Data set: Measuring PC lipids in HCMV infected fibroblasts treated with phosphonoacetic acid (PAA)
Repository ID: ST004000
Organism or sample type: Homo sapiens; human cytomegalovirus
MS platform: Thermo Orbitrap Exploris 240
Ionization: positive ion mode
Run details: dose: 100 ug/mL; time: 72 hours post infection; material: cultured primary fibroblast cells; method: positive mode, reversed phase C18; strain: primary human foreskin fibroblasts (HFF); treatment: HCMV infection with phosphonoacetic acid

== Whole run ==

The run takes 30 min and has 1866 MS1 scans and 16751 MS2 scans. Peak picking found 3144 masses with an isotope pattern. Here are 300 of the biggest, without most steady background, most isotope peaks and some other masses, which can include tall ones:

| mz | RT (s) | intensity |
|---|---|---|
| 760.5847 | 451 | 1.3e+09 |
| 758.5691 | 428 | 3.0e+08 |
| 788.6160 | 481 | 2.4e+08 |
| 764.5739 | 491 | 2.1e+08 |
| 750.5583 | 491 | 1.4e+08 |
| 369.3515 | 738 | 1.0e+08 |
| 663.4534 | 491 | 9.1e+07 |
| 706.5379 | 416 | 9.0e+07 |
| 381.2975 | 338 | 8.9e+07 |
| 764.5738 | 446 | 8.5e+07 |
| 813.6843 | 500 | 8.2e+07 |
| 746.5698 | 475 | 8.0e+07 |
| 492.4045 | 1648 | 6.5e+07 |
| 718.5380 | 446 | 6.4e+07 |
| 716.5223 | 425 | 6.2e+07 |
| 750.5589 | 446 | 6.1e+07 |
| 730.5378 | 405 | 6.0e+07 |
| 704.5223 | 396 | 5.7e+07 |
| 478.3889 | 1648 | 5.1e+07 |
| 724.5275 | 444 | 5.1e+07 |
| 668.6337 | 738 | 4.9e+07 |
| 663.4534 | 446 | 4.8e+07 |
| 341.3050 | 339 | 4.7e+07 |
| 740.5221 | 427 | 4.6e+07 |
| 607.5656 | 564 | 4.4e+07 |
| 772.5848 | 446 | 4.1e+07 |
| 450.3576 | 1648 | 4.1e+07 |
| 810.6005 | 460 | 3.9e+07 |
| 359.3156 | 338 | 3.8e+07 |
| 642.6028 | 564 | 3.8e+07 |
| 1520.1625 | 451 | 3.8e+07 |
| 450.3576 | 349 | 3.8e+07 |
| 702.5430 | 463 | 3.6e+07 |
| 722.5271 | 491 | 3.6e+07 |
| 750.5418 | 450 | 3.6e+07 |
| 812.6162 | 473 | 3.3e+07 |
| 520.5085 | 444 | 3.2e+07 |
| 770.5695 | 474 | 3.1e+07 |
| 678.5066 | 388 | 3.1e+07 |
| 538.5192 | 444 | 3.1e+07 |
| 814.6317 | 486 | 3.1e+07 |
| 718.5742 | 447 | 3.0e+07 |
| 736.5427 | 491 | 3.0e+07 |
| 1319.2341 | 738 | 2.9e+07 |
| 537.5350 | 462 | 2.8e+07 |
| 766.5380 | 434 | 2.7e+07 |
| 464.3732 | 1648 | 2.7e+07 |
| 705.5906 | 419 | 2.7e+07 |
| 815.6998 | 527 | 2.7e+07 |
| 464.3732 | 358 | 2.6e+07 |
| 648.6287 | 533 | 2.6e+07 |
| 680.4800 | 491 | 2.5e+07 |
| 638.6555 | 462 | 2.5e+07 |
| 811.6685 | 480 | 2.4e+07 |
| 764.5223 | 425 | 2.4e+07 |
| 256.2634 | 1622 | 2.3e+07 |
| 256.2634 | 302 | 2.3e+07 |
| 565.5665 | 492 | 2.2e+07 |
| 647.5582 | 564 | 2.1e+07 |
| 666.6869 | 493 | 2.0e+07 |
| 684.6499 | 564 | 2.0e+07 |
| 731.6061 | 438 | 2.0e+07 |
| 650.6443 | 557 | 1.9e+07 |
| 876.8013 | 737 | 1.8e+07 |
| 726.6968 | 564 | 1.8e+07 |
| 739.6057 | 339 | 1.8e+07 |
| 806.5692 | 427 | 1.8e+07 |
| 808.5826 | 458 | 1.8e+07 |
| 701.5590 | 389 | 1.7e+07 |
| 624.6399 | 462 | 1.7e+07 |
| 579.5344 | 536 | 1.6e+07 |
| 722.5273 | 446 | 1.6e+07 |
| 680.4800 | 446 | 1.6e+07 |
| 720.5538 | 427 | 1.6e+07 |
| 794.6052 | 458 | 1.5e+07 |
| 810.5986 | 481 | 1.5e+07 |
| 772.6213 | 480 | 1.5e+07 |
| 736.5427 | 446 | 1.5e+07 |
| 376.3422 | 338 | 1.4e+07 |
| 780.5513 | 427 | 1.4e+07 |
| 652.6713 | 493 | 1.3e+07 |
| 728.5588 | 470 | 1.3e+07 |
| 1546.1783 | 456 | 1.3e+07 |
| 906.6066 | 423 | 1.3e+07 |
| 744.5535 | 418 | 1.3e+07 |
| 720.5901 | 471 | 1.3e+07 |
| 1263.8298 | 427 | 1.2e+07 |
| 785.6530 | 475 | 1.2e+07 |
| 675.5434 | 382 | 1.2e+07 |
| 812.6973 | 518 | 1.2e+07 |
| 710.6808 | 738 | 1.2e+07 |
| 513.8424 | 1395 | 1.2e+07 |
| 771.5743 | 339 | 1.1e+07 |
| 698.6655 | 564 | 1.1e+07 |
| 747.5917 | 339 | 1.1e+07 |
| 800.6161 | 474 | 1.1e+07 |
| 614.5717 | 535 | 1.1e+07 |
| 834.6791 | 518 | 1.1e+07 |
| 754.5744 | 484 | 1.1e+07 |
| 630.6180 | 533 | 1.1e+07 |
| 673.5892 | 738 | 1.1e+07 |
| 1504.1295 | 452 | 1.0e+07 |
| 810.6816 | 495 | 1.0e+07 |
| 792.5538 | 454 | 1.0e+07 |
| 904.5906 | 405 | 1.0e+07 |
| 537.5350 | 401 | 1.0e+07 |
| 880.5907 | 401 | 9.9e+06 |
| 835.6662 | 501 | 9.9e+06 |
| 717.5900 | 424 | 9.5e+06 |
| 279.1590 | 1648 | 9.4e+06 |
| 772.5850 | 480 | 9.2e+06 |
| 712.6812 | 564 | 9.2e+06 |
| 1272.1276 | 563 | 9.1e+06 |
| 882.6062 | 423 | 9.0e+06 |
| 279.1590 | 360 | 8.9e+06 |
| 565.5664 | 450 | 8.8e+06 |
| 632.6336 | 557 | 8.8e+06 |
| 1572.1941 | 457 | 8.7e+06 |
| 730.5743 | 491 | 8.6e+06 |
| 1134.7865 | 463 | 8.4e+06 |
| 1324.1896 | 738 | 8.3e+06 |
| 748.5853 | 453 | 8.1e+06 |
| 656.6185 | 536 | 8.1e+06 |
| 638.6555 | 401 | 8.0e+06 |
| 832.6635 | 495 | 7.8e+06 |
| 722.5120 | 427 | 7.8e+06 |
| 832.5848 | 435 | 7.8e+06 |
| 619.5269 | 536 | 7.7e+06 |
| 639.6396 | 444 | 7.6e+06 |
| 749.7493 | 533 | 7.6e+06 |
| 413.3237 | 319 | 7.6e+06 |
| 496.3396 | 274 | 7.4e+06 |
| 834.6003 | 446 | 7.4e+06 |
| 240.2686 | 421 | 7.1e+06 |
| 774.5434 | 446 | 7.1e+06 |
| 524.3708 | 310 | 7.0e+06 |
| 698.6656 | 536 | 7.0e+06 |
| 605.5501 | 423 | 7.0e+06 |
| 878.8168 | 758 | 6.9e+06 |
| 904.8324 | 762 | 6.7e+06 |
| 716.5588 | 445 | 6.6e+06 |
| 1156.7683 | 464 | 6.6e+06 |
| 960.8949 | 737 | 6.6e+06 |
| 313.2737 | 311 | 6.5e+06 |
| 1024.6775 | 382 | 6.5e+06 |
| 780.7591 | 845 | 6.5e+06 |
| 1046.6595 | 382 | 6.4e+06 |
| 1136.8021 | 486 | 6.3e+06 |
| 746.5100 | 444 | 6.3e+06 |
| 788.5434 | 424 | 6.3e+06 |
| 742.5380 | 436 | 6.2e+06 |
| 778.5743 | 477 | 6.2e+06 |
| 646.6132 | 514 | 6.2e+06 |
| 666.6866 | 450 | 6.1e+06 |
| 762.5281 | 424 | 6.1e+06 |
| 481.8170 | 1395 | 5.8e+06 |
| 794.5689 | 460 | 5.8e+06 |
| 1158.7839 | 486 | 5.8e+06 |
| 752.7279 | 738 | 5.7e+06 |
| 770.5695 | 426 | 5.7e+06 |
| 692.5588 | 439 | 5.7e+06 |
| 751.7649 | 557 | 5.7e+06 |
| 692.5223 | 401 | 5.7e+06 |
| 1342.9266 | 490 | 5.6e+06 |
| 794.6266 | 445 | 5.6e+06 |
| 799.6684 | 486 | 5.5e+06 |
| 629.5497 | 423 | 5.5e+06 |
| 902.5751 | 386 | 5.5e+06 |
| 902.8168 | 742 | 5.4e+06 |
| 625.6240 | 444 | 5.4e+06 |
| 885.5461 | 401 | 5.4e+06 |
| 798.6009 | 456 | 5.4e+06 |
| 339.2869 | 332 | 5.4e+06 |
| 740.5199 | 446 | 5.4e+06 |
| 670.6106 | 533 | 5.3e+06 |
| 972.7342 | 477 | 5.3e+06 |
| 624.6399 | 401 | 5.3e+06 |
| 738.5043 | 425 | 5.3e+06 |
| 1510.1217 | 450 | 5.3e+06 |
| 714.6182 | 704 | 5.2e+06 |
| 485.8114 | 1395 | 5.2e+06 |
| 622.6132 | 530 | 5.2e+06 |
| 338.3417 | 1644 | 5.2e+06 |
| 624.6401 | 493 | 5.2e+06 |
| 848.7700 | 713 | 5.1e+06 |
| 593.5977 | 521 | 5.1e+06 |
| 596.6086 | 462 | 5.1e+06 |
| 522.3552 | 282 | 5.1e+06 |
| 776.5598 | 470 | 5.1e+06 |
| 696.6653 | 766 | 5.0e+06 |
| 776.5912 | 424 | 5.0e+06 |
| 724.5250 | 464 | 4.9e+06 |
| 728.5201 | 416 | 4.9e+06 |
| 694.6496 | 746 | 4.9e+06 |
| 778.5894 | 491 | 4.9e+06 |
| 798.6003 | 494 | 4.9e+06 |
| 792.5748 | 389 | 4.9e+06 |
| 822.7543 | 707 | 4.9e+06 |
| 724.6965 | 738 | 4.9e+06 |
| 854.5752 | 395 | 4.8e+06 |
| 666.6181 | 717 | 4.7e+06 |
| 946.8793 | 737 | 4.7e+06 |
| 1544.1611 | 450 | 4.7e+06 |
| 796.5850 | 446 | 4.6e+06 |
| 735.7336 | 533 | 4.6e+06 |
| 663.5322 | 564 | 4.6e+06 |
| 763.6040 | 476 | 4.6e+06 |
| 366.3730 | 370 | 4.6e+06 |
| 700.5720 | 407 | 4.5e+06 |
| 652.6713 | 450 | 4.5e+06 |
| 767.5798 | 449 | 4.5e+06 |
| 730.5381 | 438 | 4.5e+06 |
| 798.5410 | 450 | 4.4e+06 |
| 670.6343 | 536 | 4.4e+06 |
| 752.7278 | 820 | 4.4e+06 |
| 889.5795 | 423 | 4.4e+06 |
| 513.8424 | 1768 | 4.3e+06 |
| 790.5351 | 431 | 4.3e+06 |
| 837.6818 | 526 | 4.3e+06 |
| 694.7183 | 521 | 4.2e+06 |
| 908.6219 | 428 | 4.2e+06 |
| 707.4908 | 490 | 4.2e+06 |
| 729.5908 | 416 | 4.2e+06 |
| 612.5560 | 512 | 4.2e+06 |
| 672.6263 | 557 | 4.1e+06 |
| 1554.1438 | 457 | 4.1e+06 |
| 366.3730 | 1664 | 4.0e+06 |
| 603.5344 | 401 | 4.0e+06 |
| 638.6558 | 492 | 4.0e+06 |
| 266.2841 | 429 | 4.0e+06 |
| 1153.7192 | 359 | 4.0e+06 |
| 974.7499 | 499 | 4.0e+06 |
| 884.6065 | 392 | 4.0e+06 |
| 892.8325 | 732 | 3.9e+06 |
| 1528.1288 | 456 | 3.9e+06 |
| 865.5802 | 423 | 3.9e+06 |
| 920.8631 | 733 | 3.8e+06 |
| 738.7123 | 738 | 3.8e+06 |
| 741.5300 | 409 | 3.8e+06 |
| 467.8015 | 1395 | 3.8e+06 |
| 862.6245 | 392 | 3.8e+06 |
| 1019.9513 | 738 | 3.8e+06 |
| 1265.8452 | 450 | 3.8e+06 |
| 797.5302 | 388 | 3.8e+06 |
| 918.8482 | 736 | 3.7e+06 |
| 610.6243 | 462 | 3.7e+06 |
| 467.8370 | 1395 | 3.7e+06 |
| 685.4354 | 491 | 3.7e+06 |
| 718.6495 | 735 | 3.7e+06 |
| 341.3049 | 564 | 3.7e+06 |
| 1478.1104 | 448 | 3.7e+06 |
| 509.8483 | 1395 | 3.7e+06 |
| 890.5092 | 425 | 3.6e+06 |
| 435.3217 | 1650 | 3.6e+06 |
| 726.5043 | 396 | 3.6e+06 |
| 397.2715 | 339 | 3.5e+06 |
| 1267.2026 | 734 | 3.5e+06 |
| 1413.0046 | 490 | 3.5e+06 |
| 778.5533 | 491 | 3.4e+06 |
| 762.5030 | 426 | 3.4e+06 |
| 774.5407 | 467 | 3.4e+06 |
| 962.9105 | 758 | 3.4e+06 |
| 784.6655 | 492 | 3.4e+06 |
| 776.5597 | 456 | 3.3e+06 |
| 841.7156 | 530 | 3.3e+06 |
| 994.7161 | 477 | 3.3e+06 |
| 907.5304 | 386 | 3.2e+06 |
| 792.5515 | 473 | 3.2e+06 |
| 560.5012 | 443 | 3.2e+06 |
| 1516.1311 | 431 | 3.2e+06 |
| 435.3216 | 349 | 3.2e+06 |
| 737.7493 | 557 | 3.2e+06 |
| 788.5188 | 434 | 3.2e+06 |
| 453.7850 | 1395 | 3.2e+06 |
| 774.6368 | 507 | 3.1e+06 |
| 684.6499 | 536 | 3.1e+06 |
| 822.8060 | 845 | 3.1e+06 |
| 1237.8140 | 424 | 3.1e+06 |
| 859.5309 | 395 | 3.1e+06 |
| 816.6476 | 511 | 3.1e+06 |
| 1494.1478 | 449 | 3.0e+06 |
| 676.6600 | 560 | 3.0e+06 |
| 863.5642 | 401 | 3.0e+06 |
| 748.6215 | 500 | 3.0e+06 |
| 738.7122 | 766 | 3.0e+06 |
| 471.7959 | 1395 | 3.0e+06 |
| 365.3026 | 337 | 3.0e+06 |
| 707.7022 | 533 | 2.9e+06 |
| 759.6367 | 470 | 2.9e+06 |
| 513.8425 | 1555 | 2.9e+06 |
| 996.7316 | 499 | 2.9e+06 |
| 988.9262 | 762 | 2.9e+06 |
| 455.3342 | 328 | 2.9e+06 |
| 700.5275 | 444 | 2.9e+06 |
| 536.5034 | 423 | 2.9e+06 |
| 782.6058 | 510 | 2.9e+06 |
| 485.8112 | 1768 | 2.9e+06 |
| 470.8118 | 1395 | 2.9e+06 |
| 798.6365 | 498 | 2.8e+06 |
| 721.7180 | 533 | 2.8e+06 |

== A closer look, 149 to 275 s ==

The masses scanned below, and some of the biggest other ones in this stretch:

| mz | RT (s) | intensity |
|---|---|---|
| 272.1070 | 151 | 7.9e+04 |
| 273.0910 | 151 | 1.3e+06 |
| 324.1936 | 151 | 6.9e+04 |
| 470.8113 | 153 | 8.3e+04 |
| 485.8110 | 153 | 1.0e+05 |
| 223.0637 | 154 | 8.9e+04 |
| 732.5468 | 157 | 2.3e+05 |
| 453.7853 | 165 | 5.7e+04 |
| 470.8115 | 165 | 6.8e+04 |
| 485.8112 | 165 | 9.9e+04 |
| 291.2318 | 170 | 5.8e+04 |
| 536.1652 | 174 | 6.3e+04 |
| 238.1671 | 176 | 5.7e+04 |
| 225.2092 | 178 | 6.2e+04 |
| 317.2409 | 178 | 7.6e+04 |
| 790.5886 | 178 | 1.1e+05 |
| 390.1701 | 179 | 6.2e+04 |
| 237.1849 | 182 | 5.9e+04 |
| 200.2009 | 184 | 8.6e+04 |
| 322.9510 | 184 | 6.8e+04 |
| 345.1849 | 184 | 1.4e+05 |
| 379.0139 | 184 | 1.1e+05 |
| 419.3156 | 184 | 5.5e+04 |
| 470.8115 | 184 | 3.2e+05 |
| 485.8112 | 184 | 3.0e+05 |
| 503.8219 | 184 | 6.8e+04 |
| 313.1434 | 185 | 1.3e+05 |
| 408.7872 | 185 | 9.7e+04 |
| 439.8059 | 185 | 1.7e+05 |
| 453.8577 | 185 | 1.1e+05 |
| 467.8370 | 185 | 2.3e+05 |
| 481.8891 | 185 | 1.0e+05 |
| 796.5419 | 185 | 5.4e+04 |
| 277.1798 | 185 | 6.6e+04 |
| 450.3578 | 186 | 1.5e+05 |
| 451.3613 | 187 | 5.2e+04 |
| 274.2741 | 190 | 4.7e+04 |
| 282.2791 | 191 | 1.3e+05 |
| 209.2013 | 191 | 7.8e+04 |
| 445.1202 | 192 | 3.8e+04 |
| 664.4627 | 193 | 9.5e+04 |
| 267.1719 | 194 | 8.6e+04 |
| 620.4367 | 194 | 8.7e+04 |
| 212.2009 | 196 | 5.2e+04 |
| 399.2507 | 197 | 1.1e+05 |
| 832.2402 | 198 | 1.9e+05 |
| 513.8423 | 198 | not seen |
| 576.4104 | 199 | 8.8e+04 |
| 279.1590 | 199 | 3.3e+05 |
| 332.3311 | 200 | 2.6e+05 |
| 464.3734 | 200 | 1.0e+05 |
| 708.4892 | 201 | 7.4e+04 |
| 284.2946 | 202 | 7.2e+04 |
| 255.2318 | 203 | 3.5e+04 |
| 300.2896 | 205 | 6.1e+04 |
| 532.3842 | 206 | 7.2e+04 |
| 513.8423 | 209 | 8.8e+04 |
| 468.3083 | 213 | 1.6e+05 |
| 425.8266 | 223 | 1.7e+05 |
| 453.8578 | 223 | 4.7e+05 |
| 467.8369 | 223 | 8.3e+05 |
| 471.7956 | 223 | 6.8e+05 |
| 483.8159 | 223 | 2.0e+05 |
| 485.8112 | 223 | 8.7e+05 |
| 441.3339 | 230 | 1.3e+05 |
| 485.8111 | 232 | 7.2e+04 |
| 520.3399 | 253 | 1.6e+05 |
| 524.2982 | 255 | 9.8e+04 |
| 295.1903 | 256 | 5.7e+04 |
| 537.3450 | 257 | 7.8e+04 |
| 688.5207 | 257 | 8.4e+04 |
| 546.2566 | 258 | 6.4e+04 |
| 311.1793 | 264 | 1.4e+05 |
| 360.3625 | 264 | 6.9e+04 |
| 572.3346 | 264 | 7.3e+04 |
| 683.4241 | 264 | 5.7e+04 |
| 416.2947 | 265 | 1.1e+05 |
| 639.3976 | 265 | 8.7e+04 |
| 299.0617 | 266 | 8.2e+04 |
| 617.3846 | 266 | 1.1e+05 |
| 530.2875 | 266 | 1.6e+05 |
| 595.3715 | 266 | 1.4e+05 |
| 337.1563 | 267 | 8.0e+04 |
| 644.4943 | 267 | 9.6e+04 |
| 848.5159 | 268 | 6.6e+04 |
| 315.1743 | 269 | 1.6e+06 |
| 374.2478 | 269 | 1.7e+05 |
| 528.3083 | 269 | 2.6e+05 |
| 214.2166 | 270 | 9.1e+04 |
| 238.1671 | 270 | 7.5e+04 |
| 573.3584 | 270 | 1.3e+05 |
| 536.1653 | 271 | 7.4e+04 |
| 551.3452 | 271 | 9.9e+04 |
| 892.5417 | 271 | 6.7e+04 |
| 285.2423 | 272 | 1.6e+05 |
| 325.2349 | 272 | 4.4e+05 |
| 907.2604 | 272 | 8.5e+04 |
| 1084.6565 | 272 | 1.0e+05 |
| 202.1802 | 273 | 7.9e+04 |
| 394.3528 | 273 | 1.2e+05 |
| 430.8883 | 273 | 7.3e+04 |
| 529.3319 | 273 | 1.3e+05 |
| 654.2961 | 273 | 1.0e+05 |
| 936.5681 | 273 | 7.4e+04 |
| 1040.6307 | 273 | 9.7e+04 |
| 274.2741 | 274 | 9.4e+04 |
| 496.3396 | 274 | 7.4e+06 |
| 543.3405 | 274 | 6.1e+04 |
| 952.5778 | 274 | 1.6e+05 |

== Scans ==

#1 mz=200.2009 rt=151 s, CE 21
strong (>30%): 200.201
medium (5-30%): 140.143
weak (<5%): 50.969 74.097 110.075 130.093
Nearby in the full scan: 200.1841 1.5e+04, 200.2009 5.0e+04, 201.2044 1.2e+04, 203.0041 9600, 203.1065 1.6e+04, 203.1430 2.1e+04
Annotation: Assigned product ions: 140.143 C9H18N+, 74.097 C4H12N+. Ion formula C12H26NO+; adduct and structure open.

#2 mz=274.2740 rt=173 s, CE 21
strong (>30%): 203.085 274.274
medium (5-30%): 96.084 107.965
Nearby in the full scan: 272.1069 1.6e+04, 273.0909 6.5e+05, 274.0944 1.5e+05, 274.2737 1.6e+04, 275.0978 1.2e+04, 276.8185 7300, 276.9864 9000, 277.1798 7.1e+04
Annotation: Best ion formula, uncertain: C16H36NO2+. The spectrum may be mixed.

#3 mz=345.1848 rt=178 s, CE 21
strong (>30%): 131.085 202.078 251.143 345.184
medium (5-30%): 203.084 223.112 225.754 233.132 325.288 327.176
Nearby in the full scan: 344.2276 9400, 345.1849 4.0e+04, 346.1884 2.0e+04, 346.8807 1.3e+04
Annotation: Assigned product ions: 251.143 C18H19O+, 233.132 C18H17+, 223.112 C16H15O+, 131.085 C10H11+. Ion C24H25O2+, likely [M+H]+ of C24H24O2; structure open.

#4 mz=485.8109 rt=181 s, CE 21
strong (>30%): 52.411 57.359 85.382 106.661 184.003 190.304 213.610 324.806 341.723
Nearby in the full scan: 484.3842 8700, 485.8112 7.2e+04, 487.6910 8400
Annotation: Reads as inorganic or metal-containing ion. A better scan would help confirm this.

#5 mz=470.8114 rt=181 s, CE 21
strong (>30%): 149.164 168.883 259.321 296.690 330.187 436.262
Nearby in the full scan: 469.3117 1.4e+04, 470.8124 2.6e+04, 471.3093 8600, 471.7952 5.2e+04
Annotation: Reads as inorganic or metal-containing ion. A better scan would help confirm this.

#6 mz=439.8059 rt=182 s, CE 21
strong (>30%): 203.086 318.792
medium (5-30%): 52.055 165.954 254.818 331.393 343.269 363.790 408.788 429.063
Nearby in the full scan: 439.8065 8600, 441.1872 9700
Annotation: Reads as inorganic or metal-containing ion. A better scan would help confirm this.

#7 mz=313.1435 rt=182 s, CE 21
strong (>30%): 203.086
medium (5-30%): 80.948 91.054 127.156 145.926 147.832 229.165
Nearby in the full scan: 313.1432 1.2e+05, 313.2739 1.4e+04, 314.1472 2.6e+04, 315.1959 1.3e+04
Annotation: Assigned ions: 203.086 C16H11+, 91.054 C7H7+. Ion formula C19H21O4+; adduct and structure open.

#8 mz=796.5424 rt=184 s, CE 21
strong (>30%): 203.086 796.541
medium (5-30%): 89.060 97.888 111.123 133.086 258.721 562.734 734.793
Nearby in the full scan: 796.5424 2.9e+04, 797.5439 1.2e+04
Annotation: Unknown.

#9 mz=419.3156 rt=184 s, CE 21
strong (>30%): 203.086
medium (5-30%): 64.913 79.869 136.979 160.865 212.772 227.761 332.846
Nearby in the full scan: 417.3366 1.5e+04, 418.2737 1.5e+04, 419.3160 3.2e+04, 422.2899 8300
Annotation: Ion C26H43O4+, likely [M+H]+ of C26H42O4; structure open. Much of the strong signal is not assigned to this ion.

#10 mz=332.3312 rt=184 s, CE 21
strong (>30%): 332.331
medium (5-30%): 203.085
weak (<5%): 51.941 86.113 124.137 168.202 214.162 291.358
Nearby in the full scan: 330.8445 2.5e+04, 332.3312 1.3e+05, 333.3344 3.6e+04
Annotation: Ion formula C23H42N+; adduct and structure open. A better scan would help confirm this.

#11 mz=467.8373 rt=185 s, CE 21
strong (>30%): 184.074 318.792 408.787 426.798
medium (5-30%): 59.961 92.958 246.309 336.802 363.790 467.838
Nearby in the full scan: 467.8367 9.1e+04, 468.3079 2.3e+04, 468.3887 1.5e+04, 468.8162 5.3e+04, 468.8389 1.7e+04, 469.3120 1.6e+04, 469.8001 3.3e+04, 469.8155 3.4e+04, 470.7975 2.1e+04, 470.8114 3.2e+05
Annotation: Reads as inorganic or metal-containing ion.

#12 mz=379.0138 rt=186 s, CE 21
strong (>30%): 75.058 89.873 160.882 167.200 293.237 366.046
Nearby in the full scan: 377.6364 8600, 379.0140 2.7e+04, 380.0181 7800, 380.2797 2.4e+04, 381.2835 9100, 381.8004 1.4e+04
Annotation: Reads as inorganic or metal-containing ion. A better scan would help confirm this.

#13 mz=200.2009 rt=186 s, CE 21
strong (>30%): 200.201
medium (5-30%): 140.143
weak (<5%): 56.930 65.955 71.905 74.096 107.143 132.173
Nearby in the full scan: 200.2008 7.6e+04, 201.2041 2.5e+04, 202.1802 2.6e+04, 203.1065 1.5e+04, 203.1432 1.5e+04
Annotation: No annotation.

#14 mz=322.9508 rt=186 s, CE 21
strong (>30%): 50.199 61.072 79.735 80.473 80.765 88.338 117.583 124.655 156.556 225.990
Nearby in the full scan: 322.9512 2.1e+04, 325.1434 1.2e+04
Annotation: Reads as inorganic or metal-containing ion. A better scan would help confirm this.

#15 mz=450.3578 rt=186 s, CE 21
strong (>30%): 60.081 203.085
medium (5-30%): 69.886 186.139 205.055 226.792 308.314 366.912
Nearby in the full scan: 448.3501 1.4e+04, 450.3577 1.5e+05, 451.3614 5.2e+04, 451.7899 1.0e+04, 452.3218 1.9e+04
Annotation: Best ion formula, uncertain: C27H48NO4+.

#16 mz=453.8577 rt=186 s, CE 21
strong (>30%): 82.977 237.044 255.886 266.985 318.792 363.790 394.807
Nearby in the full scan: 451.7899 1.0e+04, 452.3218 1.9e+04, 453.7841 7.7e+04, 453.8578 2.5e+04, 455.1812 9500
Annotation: Reads as inorganic or metal-containing ion. The spectrum may be mixed.

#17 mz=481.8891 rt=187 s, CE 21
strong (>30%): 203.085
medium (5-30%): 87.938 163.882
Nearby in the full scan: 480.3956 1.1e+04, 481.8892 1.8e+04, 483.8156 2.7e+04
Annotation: Reads as inorganic or metal-containing ion. A better scan would help confirm this.

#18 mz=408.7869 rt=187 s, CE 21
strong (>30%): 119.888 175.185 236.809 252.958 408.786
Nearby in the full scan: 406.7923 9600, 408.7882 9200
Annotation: Reads as inorganic or metal-containing ion.

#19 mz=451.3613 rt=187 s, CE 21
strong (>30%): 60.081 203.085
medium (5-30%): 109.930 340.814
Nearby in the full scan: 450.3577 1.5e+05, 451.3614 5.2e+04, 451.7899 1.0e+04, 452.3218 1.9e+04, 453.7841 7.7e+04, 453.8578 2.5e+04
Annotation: Best ion formula, uncertain: C27H48NO4+. What was isolated is the M+1 isotope of that ion.

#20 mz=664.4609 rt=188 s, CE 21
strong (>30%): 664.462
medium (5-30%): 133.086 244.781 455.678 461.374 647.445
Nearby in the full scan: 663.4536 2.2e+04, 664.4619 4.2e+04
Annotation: Ion formula C34H66NO11+; adduct and structure open. A better scan would help confirm this.

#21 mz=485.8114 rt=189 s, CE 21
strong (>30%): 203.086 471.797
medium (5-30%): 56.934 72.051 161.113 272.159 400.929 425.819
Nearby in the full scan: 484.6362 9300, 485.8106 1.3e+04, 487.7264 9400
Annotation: Reads as inorganic or metal-containing ion. A better scan would help confirm this.

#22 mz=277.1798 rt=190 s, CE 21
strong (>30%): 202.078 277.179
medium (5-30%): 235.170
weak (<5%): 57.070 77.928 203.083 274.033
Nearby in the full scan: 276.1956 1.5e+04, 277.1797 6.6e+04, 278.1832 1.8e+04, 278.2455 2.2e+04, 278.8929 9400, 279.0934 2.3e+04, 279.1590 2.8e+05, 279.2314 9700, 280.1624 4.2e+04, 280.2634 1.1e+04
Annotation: Neutral losses: C2H2O to 235.170. Ion formula C17H25O3+; adduct and structure open. A better scan would help confirm this.

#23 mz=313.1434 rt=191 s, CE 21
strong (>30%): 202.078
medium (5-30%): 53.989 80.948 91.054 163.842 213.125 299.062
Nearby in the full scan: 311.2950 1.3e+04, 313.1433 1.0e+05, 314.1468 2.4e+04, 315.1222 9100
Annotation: Best ion formula, uncertain: C19H21O4+.
Possible structures for C19H20O4 [M+H]+ (probability): Benzyl butyl phthalate, CCCCOC(=O)c1ccccc1C(=O)OCc1ccccc1, p=15% | other, p=85%

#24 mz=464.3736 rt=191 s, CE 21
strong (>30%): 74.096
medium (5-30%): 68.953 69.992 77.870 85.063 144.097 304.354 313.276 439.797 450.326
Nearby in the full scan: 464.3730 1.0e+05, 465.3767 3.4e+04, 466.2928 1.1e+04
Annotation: Best ion formula, uncertain: C28H50NO4+. A better scan would help confirm this.

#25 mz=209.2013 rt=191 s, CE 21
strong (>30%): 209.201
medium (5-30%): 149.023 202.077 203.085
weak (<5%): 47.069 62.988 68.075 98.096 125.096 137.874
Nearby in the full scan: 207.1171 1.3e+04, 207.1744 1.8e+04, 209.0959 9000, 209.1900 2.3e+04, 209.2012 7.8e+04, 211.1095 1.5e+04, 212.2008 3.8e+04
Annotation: Not annotated.

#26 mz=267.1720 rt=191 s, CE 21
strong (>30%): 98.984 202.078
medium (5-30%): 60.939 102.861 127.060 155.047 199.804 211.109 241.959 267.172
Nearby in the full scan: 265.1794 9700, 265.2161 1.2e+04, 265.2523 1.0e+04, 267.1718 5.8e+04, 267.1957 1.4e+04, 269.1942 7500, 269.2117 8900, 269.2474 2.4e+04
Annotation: Neutral losses: C4H8 to 211.109. Assigned product ions: 211.109 C8H20O4P+, 155.047 C4H12O4P+, 98.984 H4O4P+. Tentatively Tributyl phosphate, CCCCOP(=O)(OCCCC)OCCCC (C12H27O4P, [M+H]+). Likely class: Organic phosphoric acids and derivatives.
Possible structures for C12H27O4P [M+H]+ (probability): Tributyl phosphate, CCCCOP(=O)(OCCCC)OCCCC, p=69% | Triisobutyl phosphate, CC(C)COP(=O)(OCC(C)C)OCC(C)C, p=13% | other, p=18%

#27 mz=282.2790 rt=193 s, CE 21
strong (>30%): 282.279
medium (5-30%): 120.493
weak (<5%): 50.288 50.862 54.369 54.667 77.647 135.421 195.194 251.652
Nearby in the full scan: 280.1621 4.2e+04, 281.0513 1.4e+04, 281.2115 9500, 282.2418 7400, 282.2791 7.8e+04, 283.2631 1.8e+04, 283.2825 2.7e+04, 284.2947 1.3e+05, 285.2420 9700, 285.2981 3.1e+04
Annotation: Best ion formula, uncertain: C18H36NO+. A better scan would help confirm this.

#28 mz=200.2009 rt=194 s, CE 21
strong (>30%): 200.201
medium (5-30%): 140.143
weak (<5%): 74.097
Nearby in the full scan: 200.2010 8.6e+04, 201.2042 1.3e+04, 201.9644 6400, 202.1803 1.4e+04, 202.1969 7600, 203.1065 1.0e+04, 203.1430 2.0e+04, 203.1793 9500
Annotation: Fragments: 140.143 C9H18N+, 74.097 C4H12N+. Ion formula C12H26NO+; adduct and structure open.

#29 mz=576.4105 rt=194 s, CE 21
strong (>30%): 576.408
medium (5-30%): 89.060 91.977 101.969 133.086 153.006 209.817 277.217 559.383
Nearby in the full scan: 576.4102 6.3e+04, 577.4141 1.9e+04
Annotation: Neutral losses: NH3 to 559.383. Ion formula C30H58NO9+; adduct and structure open. Likely class: Benzene and substituted derivatives. A better scan would help confirm this.

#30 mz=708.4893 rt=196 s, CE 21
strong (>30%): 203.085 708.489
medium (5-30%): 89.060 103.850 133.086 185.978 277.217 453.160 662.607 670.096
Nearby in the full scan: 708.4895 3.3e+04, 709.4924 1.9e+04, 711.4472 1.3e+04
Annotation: Ion C36H70NO12+, likely [M+NH4]+ of C36H66O12; structure open. A better scan would help confirm this.
Possible structures for C36H66O12 [M+NH4]+ (probability): CCCCCCCCc1ccc(OCCOCCOCCOCCOCCOCCOCCOCCOCCOCCOCCO)cc1, p=34% | Octoxynol-11, CC(C)(C)CC(C)(C)c1ccc(OCCOCCOCCOCCOCCOCCOCCOCCOCCOCCOCCO)cc1, p=29% | other, p=37%

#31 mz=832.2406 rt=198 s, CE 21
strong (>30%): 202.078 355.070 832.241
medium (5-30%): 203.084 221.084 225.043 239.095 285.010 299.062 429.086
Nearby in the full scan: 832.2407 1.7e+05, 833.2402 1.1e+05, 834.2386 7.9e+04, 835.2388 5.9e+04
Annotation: Reads as siloxane background ion.

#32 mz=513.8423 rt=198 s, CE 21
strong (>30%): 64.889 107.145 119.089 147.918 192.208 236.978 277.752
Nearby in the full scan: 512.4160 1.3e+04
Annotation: Reads as inorganic or metal-containing ion. A better scan would help confirm this.

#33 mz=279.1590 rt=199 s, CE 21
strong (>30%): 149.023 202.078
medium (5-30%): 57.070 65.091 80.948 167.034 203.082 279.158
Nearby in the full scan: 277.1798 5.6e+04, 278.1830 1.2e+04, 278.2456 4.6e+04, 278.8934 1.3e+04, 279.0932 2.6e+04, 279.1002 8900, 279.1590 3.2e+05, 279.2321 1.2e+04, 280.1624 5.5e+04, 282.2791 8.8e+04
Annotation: Assigned ions: 167.034 C8H7O4+, 149.023 C8H5O3+, 57.070 C4H9+. Tentatively MEHP, CCCCC(CC)COC(=O)c1ccccc1C(=O)O (C16H22O4, [M+H]+). Likely class: Benzene and substituted derivatives.
Possible structures for C16H22O4 [M+H]+ (probability): MEHP, CCCCC(CC)COC(=O)c1ccccc1C(=O)O, p=63% | Octyl hydrogen phthalate, CCCCCCCCOC(=O)c1ccccc1C(=O)O, p=4% | other, p=33%

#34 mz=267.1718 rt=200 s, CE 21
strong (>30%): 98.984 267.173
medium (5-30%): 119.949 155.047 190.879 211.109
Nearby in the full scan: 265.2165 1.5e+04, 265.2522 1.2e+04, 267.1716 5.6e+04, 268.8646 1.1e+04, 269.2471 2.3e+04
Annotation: Assigned ions: 211.109 C8H20O4P+, 155.047 C4H12O4P+, 98.984 H4O4P+. Best structure, with high confidence: Tributyl phosphate, CCCCOP(=O)(OCCCC)OCCCC (C12H27O4P, [M+H]+). Likely class: Organic phosphoric acids and derivatives.
Possible structures for C12H27O4P [M+H]+ (probability): Tributyl phosphate, CCCCOP(=O)(OCCCC)OCCCC, p=91% | other, p=9%

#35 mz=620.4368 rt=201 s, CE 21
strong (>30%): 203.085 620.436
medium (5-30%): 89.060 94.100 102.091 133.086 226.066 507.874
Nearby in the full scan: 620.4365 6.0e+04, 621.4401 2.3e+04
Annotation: Best ion formula, uncertain: C32H62NO10+. A better scan would help confirm this.
Possible structures for C32H58O10 [M+NH4]+ (probability): CCCCCCCCc1ccc(OCCOCCOCCOCCOCCOCCOCCOCCOCCO)cc1, p=26% | other, p=74%

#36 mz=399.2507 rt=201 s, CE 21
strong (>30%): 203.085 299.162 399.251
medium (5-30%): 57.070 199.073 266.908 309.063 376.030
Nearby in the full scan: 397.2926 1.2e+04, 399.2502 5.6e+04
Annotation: Fragments: 299.162 C12H28O6P+, 199.073 C6H16O5P+, 57.070 C4H9+. Best ion formula, uncertain: C18H40O7P+.

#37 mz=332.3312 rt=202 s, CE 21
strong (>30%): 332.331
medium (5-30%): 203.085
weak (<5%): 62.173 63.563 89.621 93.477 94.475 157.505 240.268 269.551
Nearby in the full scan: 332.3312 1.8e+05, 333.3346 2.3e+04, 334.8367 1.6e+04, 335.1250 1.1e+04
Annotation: Best ion formula, uncertain: C23H42N+.

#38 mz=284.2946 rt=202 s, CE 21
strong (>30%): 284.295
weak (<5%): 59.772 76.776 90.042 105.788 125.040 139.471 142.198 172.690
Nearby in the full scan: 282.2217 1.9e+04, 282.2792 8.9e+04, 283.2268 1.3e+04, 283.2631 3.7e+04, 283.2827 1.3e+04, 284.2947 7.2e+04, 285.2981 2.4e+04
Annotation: Best ion formula, uncertain: C18H38NO+. A better scan would help confirm this.

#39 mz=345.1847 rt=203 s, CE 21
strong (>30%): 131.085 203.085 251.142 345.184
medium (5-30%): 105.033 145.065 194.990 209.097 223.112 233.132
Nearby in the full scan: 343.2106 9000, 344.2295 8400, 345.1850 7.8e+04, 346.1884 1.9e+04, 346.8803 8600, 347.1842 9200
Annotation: Assigned product ions: 203.085 C16H11+, 131.085 C10H11+. Best ion formula, uncertain: C24H25O2+.

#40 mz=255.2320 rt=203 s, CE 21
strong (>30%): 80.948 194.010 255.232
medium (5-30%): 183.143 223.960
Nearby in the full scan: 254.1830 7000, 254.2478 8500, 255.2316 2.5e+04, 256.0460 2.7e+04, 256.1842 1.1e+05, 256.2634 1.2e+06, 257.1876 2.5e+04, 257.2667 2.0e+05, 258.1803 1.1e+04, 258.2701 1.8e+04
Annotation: Best ion formula, uncertain: C16H31O2+. Much of the strong signal is not assigned to this ion.

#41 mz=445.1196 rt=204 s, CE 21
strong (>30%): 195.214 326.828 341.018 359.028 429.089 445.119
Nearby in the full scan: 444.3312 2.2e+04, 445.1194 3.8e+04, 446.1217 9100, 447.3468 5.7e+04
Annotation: Reads as siloxane background ion. A better scan would help confirm this.

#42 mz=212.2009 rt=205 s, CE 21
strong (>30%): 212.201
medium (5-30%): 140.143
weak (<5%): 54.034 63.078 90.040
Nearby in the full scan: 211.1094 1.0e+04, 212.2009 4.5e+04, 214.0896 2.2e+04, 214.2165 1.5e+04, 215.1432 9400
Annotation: Fragment formulas: 140.143 C9H18N+, 54.034 C3H4N+. Ion C13H26NO+, likely [M+H]+ of C13H25NO; structure open.

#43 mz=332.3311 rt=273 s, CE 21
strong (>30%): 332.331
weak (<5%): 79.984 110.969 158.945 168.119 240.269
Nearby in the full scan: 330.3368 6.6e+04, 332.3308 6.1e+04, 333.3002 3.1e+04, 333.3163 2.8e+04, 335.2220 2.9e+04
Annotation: Tentatively Benzyl-dimethyl-tetradecylammonium, CCCCCCCCCCCCCC[N+](C)(C)Cc1ccccc1 or a related isomer (C23H42N, [M]+).

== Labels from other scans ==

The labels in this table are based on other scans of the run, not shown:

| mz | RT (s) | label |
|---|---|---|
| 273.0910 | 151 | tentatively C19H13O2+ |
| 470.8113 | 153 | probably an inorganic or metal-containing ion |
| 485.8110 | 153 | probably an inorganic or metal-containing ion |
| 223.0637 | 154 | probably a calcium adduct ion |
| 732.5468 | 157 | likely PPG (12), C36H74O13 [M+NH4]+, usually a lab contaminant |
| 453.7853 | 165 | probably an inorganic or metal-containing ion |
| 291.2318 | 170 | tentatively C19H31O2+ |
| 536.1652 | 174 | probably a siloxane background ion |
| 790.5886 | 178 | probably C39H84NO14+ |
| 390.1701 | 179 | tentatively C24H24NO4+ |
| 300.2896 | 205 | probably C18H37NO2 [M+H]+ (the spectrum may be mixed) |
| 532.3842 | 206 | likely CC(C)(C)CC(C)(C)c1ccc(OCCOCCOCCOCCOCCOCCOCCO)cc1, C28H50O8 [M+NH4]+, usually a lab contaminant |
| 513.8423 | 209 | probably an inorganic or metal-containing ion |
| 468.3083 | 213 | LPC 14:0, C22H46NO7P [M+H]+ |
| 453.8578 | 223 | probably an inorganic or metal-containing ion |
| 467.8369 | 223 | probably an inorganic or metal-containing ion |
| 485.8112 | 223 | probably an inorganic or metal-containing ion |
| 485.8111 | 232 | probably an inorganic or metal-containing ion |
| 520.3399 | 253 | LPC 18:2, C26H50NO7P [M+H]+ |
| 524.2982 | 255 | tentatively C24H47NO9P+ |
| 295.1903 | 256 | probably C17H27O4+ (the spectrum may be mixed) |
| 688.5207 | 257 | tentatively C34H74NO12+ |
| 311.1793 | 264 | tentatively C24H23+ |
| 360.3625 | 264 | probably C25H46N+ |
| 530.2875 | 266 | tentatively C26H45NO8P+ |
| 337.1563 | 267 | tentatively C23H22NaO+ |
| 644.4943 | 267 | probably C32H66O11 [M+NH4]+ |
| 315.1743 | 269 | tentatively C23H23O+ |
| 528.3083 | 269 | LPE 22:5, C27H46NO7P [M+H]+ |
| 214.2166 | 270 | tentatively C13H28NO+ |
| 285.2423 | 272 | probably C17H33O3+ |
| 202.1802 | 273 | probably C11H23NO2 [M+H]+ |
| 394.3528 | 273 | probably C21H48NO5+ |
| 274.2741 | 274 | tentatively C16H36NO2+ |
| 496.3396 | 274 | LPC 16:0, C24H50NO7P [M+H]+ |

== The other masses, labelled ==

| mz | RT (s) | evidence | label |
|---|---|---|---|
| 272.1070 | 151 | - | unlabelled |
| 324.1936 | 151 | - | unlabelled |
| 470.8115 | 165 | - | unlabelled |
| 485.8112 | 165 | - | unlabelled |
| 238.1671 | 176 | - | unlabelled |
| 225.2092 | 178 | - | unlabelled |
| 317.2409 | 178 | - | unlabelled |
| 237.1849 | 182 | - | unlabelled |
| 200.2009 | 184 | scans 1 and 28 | C12H26NO+ |
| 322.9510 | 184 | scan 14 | probably an inorganic or metal-containing ion |
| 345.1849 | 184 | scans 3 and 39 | probably C24H24O2 [M+H]+ |
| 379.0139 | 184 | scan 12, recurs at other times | probably an inorganic or metal-containing ion (perhaps background, or a peak's tail) |
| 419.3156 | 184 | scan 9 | probably C26H42O4 [M+H]+ (the spectrum may be mixed) |
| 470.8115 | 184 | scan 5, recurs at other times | probably an inorganic or metal-containing ion (perhaps background, or a peak's tail) |
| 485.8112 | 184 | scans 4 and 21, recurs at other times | probably an inorganic or metal-containing ion (perhaps background, or a peak's tail) |
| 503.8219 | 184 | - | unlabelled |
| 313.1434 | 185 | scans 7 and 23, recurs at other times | C19H21O4+ (perhaps background, or a peak's tail) |
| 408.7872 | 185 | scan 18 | probably an inorganic or metal-containing ion |
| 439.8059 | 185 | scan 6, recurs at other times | probably an inorganic or metal-containing ion (perhaps background, or a peak's tail) |
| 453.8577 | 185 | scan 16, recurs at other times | probably an inorganic or metal-containing ion (perhaps background, or a peak's tail) |
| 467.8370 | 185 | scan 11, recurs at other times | probably an inorganic or metal-containing ion (perhaps background, or a peak's tail) |
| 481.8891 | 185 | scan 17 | probably an inorganic or metal-containing ion |
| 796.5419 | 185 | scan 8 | unlabelled |
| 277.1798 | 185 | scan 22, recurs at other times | probably C17H25O3+ (perhaps background, or a peak's tail) |
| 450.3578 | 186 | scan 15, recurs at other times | tentatively C27H48NO4+ (perhaps background, or a peak's tail) |
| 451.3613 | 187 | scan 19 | perhaps an isotope peak of C27H48NO4+ |
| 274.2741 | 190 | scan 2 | tentatively C16H36NO2+ (the spectrum may be mixed) |
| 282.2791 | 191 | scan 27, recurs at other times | tentatively C18H36NO+ (perhaps background, or a peak's tail) |
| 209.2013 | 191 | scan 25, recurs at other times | unlabelled (perhaps background, or a peak's tail) |
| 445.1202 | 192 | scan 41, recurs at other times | probably a siloxane background ion (perhaps background, or a peak's tail) |
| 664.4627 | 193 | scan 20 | probably C34H66NO11+ |
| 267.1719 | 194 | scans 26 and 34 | Tributyl phosphate, C12H27O4P [M+H]+, usually a lab contaminant |
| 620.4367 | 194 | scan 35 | tentatively C32H62NO10+ |
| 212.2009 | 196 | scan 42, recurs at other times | probably C13H25NO [M+H]+ (perhaps background, or a peak's tail) |
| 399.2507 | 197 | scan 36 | tentatively C18H40O7P+ |
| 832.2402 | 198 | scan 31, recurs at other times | probably a siloxane background ion (perhaps background, or a peak's tail) |
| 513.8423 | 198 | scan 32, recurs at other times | probably an inorganic or metal-containing ion (not in the survey scan, so doubtful) (perhaps background, or a peak's tail) |
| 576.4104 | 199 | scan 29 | probably C30H58NO9+ |
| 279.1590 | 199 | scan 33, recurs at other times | tentatively MEHP, C16H22O4 [M+H]+, usually a lab contaminant (perhaps background, or a peak's tail) |
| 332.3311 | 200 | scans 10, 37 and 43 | tentatively Benzyl-dimethyl-tetradecylammonium or an isomer, C23H42N [M]+, usually a lab contaminant |
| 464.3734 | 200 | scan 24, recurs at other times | tentatively C28H50NO4+ (perhaps background, or a peak's tail) |
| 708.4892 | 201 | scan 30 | probably C36H66O12 [M+NH4]+ |
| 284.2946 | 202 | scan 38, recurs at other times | tentatively C18H38NO+ (perhaps background, or a peak's tail) |
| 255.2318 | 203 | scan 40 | tentatively C16H31O2+ (the spectrum may be mixed) |
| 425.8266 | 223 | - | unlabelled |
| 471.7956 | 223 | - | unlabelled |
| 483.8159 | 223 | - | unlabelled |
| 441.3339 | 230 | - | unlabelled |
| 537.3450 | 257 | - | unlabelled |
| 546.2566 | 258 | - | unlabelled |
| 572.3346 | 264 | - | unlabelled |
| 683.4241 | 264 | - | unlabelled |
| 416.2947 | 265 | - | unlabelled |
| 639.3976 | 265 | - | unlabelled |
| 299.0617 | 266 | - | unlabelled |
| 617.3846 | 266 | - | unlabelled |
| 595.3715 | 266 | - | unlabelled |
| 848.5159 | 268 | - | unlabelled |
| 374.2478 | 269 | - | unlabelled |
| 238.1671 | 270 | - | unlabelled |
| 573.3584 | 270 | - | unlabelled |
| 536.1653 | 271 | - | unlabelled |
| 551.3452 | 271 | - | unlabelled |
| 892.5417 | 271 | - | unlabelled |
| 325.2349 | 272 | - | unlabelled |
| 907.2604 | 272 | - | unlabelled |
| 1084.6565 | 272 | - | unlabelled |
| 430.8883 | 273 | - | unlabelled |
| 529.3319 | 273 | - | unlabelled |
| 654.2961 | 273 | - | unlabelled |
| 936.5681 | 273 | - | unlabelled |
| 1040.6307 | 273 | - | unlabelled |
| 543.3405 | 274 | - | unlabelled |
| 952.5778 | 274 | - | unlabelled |